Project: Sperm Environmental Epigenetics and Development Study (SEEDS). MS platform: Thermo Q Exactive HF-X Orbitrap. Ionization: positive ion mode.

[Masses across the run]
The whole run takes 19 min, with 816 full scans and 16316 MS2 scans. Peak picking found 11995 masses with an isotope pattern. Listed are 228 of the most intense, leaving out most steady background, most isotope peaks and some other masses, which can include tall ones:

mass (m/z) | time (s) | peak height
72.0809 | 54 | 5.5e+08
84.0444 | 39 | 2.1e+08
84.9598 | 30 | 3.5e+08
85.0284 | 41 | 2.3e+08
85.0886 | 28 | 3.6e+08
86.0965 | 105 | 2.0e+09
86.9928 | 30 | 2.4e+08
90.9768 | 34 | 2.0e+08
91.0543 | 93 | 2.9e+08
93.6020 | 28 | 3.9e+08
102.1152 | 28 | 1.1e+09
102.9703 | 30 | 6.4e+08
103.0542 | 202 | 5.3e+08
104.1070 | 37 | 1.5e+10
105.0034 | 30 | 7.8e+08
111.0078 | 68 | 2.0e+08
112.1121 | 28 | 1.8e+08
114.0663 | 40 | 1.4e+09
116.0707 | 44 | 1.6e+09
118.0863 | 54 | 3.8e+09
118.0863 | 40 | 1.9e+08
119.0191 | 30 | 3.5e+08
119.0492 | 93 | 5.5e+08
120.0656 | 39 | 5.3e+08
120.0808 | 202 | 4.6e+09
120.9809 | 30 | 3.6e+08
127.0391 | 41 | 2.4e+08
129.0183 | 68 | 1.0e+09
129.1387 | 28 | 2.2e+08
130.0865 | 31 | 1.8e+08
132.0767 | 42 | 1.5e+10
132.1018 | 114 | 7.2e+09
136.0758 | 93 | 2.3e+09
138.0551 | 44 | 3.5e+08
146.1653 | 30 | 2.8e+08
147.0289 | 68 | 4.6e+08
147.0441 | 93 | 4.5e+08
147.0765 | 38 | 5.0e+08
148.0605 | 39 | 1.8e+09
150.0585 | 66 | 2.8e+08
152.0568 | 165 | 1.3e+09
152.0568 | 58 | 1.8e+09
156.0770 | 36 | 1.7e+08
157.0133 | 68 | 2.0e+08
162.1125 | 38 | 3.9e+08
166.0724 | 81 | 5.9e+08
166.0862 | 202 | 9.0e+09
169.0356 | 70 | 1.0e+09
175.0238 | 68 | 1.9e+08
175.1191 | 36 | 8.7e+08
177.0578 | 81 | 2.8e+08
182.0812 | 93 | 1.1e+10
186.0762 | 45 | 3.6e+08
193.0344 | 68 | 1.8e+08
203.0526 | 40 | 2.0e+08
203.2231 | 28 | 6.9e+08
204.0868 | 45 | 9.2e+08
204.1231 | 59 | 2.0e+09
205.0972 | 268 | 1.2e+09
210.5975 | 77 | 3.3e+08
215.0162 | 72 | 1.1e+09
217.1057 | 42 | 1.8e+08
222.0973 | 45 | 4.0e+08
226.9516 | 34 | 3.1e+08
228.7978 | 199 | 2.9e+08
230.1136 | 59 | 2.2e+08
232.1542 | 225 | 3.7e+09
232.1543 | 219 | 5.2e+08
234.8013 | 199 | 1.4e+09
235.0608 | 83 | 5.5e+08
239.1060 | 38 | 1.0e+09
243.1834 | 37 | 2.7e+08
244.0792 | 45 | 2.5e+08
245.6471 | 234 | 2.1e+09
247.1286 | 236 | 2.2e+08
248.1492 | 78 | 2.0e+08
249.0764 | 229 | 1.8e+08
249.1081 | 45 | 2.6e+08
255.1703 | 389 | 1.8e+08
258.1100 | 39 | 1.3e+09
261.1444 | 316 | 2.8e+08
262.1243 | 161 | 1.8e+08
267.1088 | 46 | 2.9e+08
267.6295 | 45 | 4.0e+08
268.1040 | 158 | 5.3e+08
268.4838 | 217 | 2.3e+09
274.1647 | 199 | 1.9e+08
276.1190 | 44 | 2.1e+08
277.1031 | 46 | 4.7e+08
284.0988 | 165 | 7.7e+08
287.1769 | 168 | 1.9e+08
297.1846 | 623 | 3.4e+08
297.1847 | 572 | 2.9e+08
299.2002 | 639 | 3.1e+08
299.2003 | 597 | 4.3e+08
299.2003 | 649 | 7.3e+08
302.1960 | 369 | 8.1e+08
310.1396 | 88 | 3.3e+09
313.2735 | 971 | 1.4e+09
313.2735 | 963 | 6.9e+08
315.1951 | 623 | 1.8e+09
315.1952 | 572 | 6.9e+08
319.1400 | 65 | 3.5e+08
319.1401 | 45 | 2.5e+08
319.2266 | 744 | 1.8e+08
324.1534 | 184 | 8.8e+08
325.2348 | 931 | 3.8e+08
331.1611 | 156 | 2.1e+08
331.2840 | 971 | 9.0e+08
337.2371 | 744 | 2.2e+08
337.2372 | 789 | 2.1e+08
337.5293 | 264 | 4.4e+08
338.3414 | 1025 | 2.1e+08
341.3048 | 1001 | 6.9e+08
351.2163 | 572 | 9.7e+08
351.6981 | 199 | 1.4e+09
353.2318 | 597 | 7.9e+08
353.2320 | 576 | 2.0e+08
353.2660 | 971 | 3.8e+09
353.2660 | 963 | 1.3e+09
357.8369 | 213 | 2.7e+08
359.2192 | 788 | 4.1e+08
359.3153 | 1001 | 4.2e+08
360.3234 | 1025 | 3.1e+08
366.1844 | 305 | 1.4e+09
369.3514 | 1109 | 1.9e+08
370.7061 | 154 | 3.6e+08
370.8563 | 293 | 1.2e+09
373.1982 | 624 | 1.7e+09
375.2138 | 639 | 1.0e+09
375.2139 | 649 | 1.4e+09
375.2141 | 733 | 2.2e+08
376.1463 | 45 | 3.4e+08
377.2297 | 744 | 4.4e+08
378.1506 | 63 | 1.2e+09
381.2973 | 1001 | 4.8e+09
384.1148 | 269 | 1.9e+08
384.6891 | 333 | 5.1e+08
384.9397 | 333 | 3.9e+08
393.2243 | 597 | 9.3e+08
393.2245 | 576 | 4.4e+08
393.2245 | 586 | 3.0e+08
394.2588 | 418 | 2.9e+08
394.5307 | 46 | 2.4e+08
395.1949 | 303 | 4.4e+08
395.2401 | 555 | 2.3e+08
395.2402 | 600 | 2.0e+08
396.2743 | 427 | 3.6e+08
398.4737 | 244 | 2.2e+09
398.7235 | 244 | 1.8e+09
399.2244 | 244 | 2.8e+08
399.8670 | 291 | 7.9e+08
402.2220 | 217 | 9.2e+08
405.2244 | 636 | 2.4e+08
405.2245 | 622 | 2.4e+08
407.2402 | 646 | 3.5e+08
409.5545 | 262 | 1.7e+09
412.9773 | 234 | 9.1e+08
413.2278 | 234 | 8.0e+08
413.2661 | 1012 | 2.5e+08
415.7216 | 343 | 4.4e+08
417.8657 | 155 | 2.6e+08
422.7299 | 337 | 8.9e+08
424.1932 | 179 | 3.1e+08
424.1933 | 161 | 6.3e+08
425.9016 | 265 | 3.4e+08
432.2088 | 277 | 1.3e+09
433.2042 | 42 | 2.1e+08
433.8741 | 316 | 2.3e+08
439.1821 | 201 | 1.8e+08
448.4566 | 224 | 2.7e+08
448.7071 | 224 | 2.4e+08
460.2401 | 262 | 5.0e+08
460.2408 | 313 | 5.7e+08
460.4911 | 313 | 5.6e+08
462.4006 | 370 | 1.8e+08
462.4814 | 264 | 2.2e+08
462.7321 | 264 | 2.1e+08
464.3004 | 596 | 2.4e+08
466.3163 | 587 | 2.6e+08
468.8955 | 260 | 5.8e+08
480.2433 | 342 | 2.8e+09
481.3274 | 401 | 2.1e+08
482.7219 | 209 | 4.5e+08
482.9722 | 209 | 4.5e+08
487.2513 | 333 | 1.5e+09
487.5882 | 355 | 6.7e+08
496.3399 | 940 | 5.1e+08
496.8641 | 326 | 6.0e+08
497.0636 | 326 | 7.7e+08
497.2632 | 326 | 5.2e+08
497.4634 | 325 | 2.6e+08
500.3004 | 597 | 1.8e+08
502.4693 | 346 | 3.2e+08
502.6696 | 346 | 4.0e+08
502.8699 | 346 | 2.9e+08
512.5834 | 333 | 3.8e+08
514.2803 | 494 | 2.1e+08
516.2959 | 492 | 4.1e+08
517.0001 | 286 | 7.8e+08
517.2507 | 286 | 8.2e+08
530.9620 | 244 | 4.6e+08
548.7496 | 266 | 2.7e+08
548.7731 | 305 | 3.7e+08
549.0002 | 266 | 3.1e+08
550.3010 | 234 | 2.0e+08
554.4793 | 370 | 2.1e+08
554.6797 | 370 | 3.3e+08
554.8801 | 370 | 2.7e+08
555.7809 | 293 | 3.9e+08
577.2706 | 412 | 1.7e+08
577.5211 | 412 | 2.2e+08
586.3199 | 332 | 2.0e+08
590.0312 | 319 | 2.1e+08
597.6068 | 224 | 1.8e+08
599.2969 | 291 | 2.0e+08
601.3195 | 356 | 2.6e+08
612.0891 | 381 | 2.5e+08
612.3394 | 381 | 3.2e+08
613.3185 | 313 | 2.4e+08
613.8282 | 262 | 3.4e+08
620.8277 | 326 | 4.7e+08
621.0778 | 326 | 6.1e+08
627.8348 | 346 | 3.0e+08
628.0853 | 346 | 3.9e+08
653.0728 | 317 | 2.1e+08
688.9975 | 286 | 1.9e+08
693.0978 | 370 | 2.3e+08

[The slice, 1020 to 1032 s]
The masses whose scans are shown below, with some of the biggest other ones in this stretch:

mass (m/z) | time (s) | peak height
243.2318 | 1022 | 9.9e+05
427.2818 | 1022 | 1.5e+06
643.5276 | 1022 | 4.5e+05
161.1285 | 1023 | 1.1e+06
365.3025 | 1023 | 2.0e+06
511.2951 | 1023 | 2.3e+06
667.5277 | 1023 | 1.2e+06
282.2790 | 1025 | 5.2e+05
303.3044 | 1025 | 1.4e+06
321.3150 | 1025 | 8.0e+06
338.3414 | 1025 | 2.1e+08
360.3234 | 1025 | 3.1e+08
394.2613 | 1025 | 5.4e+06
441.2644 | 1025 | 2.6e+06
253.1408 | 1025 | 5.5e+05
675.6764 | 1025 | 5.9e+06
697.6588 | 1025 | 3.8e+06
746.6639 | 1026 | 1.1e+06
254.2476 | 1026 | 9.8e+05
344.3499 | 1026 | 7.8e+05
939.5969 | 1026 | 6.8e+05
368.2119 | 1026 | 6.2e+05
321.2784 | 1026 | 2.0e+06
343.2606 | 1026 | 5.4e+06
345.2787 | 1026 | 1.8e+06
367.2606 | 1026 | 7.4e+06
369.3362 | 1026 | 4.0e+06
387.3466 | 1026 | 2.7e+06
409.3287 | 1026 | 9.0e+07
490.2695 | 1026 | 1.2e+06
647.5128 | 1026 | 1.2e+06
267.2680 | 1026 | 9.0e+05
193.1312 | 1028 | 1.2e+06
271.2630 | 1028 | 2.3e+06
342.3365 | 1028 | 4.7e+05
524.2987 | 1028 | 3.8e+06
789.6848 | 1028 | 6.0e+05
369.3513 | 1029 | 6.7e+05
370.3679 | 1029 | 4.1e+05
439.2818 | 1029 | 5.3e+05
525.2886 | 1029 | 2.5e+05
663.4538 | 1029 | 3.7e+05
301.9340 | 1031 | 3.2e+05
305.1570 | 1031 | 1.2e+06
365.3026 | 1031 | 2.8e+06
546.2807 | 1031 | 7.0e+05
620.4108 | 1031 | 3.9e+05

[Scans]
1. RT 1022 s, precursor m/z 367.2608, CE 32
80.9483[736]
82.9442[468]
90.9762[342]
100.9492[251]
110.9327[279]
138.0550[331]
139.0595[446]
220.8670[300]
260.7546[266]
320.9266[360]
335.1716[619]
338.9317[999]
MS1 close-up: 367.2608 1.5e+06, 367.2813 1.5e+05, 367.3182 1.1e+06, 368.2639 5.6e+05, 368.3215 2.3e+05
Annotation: Ion formula C23H36NaO2+; adduct and structure open. This ion alone may not settle the call.

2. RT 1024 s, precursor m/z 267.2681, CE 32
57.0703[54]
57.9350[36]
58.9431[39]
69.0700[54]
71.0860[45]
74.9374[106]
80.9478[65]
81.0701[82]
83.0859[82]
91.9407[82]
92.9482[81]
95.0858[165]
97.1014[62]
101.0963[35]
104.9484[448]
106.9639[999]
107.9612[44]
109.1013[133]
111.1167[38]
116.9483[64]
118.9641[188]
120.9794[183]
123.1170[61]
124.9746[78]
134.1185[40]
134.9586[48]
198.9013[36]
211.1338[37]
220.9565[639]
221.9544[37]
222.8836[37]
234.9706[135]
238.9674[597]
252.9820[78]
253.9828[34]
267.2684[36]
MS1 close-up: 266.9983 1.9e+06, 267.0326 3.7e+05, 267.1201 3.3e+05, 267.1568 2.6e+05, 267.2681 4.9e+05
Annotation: Best ion formula, uncertain: C18H35O+. Some main peaks are unassigned, so the spectrum may be mixed. The spectrum may be mixed.

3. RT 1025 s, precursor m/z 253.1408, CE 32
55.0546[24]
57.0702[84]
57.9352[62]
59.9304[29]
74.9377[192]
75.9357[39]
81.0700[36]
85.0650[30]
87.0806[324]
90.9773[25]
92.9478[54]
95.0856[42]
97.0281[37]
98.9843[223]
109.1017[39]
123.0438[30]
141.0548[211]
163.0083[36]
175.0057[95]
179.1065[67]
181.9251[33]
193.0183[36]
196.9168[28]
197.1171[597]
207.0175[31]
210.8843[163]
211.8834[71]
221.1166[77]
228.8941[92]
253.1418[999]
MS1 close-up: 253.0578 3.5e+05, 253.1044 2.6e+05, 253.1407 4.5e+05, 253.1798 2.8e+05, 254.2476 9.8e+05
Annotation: Best ion formula, uncertain: C12H22NaO4+. The call may need more than this one scan. The spectrum may be mixed.
Peak assignments:
55.0546 C4H7+
57.0702 C4H9+
81.0700 C6H9+
85.0650 C5H9O+
87.0806 C5H11O+
95.0856 C7H11+
97.0281 C5H5O2+
109.1017 C8H13+
123.0438 C7H7O2+
141.0548 C7H9O3+
179.1065 C11H15O2+
197.1171 C11H17O3+
253.1418 C12H22NaO4+ (precursor)

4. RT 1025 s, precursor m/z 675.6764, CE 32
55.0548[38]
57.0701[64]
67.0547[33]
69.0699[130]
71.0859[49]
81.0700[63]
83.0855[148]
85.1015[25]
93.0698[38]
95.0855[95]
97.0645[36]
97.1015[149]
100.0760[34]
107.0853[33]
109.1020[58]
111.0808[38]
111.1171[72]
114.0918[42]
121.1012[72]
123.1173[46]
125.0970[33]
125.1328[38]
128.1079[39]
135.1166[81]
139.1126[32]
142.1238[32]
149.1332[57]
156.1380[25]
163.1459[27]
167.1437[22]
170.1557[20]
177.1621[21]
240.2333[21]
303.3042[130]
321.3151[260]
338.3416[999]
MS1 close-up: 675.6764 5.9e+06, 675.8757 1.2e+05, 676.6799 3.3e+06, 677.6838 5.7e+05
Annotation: Ion formula C44H87N2O2+; adduct and structure open. Likely class: Fatty Acyls.
Peak assignments:
57.0701 C4H9+
69.0699 C5H9+
71.0859 C5H11+
81.0700 C6H9+
83.0855 C6H11+
95.0855 C7H11+
97.1015 C7H13+
109.1020 C8H13+
111.1171 C8H15+
114.0918 C6H12NO+
121.1012 C9H13+
123.1173 C9H15+
135.1166 C10H15+
149.1332 C11H17+
303.3042 C22H39+
321.3151 C22H41O+
338.3416 C22H44NO+

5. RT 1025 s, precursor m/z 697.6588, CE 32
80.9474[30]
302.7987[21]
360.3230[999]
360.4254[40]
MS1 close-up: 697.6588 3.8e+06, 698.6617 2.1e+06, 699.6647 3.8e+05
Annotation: Ion formula C44H86N2NaO2+; adduct and structure open. This ion alone may not settle the call.
Peak assignments:
360.3230 C22H43NNaO+

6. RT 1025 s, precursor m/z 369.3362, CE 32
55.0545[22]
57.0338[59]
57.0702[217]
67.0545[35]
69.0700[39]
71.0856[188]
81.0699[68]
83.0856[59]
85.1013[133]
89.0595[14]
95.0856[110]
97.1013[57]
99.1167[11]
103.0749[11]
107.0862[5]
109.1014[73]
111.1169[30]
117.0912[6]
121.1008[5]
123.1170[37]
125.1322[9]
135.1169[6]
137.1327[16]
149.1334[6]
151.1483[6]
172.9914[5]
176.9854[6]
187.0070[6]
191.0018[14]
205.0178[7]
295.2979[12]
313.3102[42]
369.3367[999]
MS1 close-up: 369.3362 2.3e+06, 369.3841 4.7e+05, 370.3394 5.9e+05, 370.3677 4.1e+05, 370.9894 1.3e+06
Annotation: Ion formula C23H45O3+; adduct and structure open.
Peak assignments:
55.0545 C4H7+
57.0338 C3H5O+
57.0702 C4H9+
67.0545 C5H7+
69.0700 C5H9+
71.0856 C5H11+
81.0699 C6H9+
83.0856 C6H11+
85.1013 C6H13+
95.0856 C7H11+
97.1013 C7H13+
99.1167 C7H15+
103.0749 C5H11O2+
109.1014 C8H13+
111.1169 C8H15+
123.1170 C9H15+
125.1322 C9H17+
137.1327 C10H17+
313.3102 C20H41O2+ (loss of C3H4O)
369.3367 C23H45O3+ (precursor)

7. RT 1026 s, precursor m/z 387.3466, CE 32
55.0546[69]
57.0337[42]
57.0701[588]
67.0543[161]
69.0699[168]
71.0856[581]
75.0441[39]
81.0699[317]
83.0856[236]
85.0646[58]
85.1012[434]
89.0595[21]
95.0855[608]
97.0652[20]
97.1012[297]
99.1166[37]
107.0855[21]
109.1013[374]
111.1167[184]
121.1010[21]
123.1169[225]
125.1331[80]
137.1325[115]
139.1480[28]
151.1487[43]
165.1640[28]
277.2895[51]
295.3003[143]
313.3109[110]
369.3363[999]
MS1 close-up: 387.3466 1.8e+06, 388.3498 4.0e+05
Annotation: Tentatively the lipid MG 20:0 (C23H46O4, [M+H]+).
Peak assignments:
55.0546 C4H7+
57.0337 C3H5O+
57.0701 C4H9+
67.0543 C5H7+
69.0699 C5H9+
71.0856 C5H11+
81.0699 C6H9+
83.0856 C6H11+
85.0646 C5H9O+
85.1012 C6H13+
95.0855 C7H11+
97.1012 C7H13+
109.1013 C8H13+
111.1167 C8H15+
123.1169 C9H15+
125.1331 C9H17+
137.1325 C10H17+
151.1487 C11H19+
277.2895 C20H37+
295.3003 C20H39O+ (loss of C3H8O3)
313.3109 C20H41O2+ (loss of C3H6O2)
369.3363 C23H45O3+ (loss of H2O)

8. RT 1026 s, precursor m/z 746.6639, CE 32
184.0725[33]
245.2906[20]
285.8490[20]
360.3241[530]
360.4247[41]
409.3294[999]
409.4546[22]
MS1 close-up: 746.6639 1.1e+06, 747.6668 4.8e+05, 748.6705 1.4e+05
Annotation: Tentative formulas, best first: C45H89NNaO5+ 0.11.

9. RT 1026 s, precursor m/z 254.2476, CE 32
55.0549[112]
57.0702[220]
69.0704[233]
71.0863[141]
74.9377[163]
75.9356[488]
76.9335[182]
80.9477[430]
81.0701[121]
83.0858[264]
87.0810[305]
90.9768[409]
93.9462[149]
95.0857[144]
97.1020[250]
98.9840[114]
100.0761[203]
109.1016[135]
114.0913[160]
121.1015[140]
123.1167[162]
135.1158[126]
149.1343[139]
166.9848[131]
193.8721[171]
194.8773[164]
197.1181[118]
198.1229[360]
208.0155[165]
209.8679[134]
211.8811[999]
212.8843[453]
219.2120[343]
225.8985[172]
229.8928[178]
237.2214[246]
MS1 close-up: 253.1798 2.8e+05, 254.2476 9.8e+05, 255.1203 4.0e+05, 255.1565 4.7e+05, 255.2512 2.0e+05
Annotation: Mass differences fit NH3 to 237.2214. Small ions: 123.1167 C9H15+, 114.0913 C6H12NO+, 109.1016 C8H13+, 100.0761 C5H10NO+, 95.0857 C7H11+, 87.0810 C5H11O+, 83.0858 C6H11+, 81.0701 C6H9+, 69.0704 C5H9+, 57.0702 C4H9+.

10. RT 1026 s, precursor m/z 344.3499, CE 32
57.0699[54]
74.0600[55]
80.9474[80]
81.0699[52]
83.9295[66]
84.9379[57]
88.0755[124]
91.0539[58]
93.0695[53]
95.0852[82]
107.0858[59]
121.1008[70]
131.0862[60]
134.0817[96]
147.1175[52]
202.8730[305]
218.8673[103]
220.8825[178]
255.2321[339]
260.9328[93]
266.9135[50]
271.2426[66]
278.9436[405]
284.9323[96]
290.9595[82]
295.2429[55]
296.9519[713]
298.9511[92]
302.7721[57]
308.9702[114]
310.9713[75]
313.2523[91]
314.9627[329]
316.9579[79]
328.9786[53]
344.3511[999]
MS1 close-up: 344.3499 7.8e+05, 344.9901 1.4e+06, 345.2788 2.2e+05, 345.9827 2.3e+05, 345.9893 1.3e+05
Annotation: Small ions: 134.0817 C5H12NO3+, 131.0862 C10H11+, 121.1008 C9H13+, 107.0858 C8H11+, 95.0852 C7H11+, 93.0695 C7H9+, 91.0539 C7H7+, 88.0755 C4H10NO+, 81.0699 C6H9+, 74.0600 C3H8NO+, 57.0699 C4H9+. The spectrum may be mixed.

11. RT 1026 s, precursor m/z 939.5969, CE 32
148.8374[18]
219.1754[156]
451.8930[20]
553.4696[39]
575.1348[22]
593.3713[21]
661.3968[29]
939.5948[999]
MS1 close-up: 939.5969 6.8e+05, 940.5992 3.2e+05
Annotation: Tentatively CC(C)(C)c1cc(CCC(=O)OCC(CO)(COC(=O)CCc2cc(C(C)(C)C)c(O)c(C(C)(C)C)c2)COC(=O)CCc2cc(C(C)(C)C)c(O)c(C(C)(C)C)c2)cc(C(C)(C)C)c1O (C56H84O10, [M+Na]+). A better scan would help confirm this.
Possible structures for C56H84O10 [M+Na]+ (probability):
CC(C)(C)c1cc(CCC(=O)OCC(CO)(COC(=O)CCc2cc(C(C)(C)C)c(O)c(C(C)(C)C)c2)COC(=O)CCc2cc(C(C)(C)C)c(O)c(C(C)(C)C)c2)cc(C(C)(C)C)c1O 0.62
none of these 0.38
Peak assignments:
219.1754 C15H23O+
661.3968 C37H57O10+
939.5948 C56H84NaO10+ (precursor)

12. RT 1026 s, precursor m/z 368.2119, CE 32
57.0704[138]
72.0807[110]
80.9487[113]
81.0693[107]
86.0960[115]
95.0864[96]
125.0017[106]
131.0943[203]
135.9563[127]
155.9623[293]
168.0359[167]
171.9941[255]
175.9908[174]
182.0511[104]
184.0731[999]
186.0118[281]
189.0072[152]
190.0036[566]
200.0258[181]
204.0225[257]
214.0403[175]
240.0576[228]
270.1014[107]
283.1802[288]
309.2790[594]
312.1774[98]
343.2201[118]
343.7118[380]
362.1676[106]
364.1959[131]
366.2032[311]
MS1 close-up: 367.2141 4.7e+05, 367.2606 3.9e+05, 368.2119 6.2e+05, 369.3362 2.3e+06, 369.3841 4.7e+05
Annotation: Small ions: 86.0960 C5H12N+, 72.0807 C4H10N+, 57.0704 C4H9+.

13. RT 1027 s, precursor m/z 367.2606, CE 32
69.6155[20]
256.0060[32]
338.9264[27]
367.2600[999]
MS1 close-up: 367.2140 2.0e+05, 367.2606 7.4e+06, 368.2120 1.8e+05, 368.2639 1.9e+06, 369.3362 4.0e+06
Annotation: Ion formula C23H36NaO2+; adduct and structure open. This ion alone may not settle the call.

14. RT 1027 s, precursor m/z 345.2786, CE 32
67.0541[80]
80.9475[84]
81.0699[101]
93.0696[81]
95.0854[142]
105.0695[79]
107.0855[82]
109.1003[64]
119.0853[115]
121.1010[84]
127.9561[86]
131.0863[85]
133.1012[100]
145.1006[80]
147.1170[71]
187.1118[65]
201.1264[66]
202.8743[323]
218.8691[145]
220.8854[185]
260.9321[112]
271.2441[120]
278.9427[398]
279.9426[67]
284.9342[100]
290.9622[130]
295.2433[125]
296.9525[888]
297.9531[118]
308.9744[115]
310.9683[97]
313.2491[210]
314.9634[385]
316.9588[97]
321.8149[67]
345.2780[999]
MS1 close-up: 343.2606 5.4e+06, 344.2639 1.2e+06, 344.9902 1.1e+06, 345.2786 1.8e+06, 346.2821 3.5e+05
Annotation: Ion formula C23H37O2+; adduct and structure open. A better scan would help confirm this. Some main peaks are unassigned, so the spectrum may be mixed.

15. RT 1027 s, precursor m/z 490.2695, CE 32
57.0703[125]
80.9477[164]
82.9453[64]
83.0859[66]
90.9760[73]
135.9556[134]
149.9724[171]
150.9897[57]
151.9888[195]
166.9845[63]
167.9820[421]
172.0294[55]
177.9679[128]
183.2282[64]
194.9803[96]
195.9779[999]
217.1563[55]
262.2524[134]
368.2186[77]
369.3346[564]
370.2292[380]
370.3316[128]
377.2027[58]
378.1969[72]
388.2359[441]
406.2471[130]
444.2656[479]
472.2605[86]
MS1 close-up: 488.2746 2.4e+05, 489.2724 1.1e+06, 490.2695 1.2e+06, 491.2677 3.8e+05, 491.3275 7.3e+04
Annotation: Mass differences fit CH2O2 to 444.2656. Small ions: 83.0859 C6H11+, 57.0703 C4H9+.

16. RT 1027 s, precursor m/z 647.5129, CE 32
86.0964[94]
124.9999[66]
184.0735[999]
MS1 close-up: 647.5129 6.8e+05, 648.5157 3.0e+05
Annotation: [M+H]+ of SM 30:1;O2, C35H71N2O6P (rule-based lipid annotation).
Peak assignments:
86.0964 C5H12N+
124.9999 C2H6O4P+
184.0735 C5H15NO4P+

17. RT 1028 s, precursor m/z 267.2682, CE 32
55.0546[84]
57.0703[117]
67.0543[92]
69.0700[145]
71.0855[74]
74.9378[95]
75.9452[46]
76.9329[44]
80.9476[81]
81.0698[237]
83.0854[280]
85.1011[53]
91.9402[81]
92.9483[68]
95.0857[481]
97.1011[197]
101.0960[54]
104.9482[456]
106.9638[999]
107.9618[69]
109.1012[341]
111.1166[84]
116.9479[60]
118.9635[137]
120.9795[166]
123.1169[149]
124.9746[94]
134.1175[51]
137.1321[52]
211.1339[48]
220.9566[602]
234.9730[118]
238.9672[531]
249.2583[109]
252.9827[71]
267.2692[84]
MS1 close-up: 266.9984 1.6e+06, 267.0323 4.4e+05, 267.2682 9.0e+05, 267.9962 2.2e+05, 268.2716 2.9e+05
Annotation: Best ion formula, uncertain: C18H35O+. Some main peaks are unassigned, so the spectrum may be mixed. The spectrum may be mixed.

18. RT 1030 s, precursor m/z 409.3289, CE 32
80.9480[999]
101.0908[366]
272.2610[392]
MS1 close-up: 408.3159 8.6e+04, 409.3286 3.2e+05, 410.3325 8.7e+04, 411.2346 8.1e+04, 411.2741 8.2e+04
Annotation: Comes out with scan 7, and the two masses fit one molecule, C23H46O4, as [M+H]+ there and [M+Na]+ here. So this ion is probably C23H46NaO4+.

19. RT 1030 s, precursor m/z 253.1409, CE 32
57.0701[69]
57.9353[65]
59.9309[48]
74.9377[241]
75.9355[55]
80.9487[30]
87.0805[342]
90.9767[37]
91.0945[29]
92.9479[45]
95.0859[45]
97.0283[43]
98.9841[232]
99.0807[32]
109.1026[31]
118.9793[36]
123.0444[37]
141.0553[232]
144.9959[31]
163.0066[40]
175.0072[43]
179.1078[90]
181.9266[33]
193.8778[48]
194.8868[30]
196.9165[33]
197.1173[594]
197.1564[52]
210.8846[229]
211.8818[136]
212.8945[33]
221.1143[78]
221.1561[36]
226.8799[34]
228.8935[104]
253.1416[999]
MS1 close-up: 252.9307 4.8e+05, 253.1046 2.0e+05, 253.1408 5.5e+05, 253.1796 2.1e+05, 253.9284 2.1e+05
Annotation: Best ion formula, uncertain: C12H22NaO4+. The call may need more than this one scan. The spectrum may be mixed.
Peak assignments:
57.0701 C4H9+
87.0805 C5H11O+
95.0859 C7H11+
97.0283 C5H5O2+
99.0807 C6H11O+
123.0444 C7H7O2+
141.0553 C7H9O3+
179.1078 C11H15O2+
197.1173 C11H17O3+
221.1143 C11H18NaO3+ (loss of CH4O)
253.1416 C12H22NaO4+ (precursor)

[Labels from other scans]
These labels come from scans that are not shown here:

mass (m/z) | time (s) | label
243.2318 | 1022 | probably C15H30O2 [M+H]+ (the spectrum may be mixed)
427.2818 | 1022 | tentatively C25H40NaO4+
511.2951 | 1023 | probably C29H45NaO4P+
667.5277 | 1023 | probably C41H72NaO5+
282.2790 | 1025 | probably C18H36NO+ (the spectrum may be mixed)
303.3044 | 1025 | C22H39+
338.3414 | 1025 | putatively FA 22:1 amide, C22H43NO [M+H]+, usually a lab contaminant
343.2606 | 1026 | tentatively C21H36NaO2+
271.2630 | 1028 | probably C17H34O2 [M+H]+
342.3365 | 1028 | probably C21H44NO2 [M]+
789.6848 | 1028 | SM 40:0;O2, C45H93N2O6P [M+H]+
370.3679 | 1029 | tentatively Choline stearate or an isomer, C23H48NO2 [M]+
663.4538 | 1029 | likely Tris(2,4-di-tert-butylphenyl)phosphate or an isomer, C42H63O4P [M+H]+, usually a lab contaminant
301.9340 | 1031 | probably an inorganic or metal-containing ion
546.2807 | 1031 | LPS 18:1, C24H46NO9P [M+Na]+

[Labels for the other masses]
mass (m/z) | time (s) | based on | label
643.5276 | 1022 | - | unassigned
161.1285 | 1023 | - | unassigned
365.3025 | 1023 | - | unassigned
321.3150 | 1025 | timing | probably [M+H-NH3]+ of the molecule that gives 338.3414 (putatively FA 22:1 amide), usually a lab contaminant
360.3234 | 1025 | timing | probably [M+Na]+ of the molecule that gives 338.3414 (putatively FA 22:1 amide), usually a lab contaminant
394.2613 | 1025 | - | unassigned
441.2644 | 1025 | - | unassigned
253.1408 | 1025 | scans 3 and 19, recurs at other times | tentatively C12H22NaO4+ (the spectrum may be mixed) (perhaps background, or a peak's tail)
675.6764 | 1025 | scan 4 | C44H87N2O2+
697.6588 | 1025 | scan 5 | probably C44H86N2NaO2+
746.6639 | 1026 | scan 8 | unassigned
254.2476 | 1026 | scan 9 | unassigned
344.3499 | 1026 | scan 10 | unassigned
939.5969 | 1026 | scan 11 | tentatively CC(C)(C)c1cc(CCC(=O)OCC(CO)(COC(=O)CCc2cc(C(C)(C)C)c(O)c(C(C)(C)C)c2)COC(=O)CCc2cc(C(C)(C)C)c(O)c(C(C)(C)C)c2)cc(C(C)(C)C)c1O, C56H84O10 [M+Na]+, usually a lab contaminant
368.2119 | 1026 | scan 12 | unassigned
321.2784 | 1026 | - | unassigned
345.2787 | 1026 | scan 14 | probably C23H37O2+ (the spectrum may be mixed)
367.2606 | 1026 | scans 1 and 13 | probably C23H36NaO2+
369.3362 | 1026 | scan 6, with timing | probably [M+H-H2O]+ of the molecule that gives 387.3466 (tentatively MG 20:0)
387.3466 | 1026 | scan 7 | tentatively MG 20:0, C23H46O4 [M+H]+
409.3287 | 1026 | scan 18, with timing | probably [M+Na]+ of the molecule that gives 387.3466 (tentatively MG 20:0)
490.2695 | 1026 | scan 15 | unassigned
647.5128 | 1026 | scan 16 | SM 30:1;O2, C35H71N2O6P [M+H]+
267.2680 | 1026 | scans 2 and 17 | tentatively C18H35O+ (the spectrum may be mixed)
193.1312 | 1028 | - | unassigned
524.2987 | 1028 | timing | probably [M+H]+ of the molecule that gives 546.2807 (LPS 18:1)
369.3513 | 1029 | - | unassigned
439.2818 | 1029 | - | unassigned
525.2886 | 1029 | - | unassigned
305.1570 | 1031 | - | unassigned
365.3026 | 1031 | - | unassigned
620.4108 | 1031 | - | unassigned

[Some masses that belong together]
- At 1025 s, 3 masses probably come from one molecule, putatively FA 22:1 amide (C22H43NO), usually a lab contaminant: 338.3414 [M+H]+, 360.3234 [M+Na]+ and 321.3150 [M+H-NH3]+.
- At 1026 s, 3 masses probably come from one molecule, tentatively MG 20:0 (C23H46O4): 387.3466 [M+H]+, 409.3287 [M+Na]+ and 369.3362 [M+H-H2O]+.
- At 1031 s, 2 masses probably come from one molecule, LPS 18:1 (C24H46NO9P): 546.2807 [M+Na]+ and 524.2987 [M+H]+.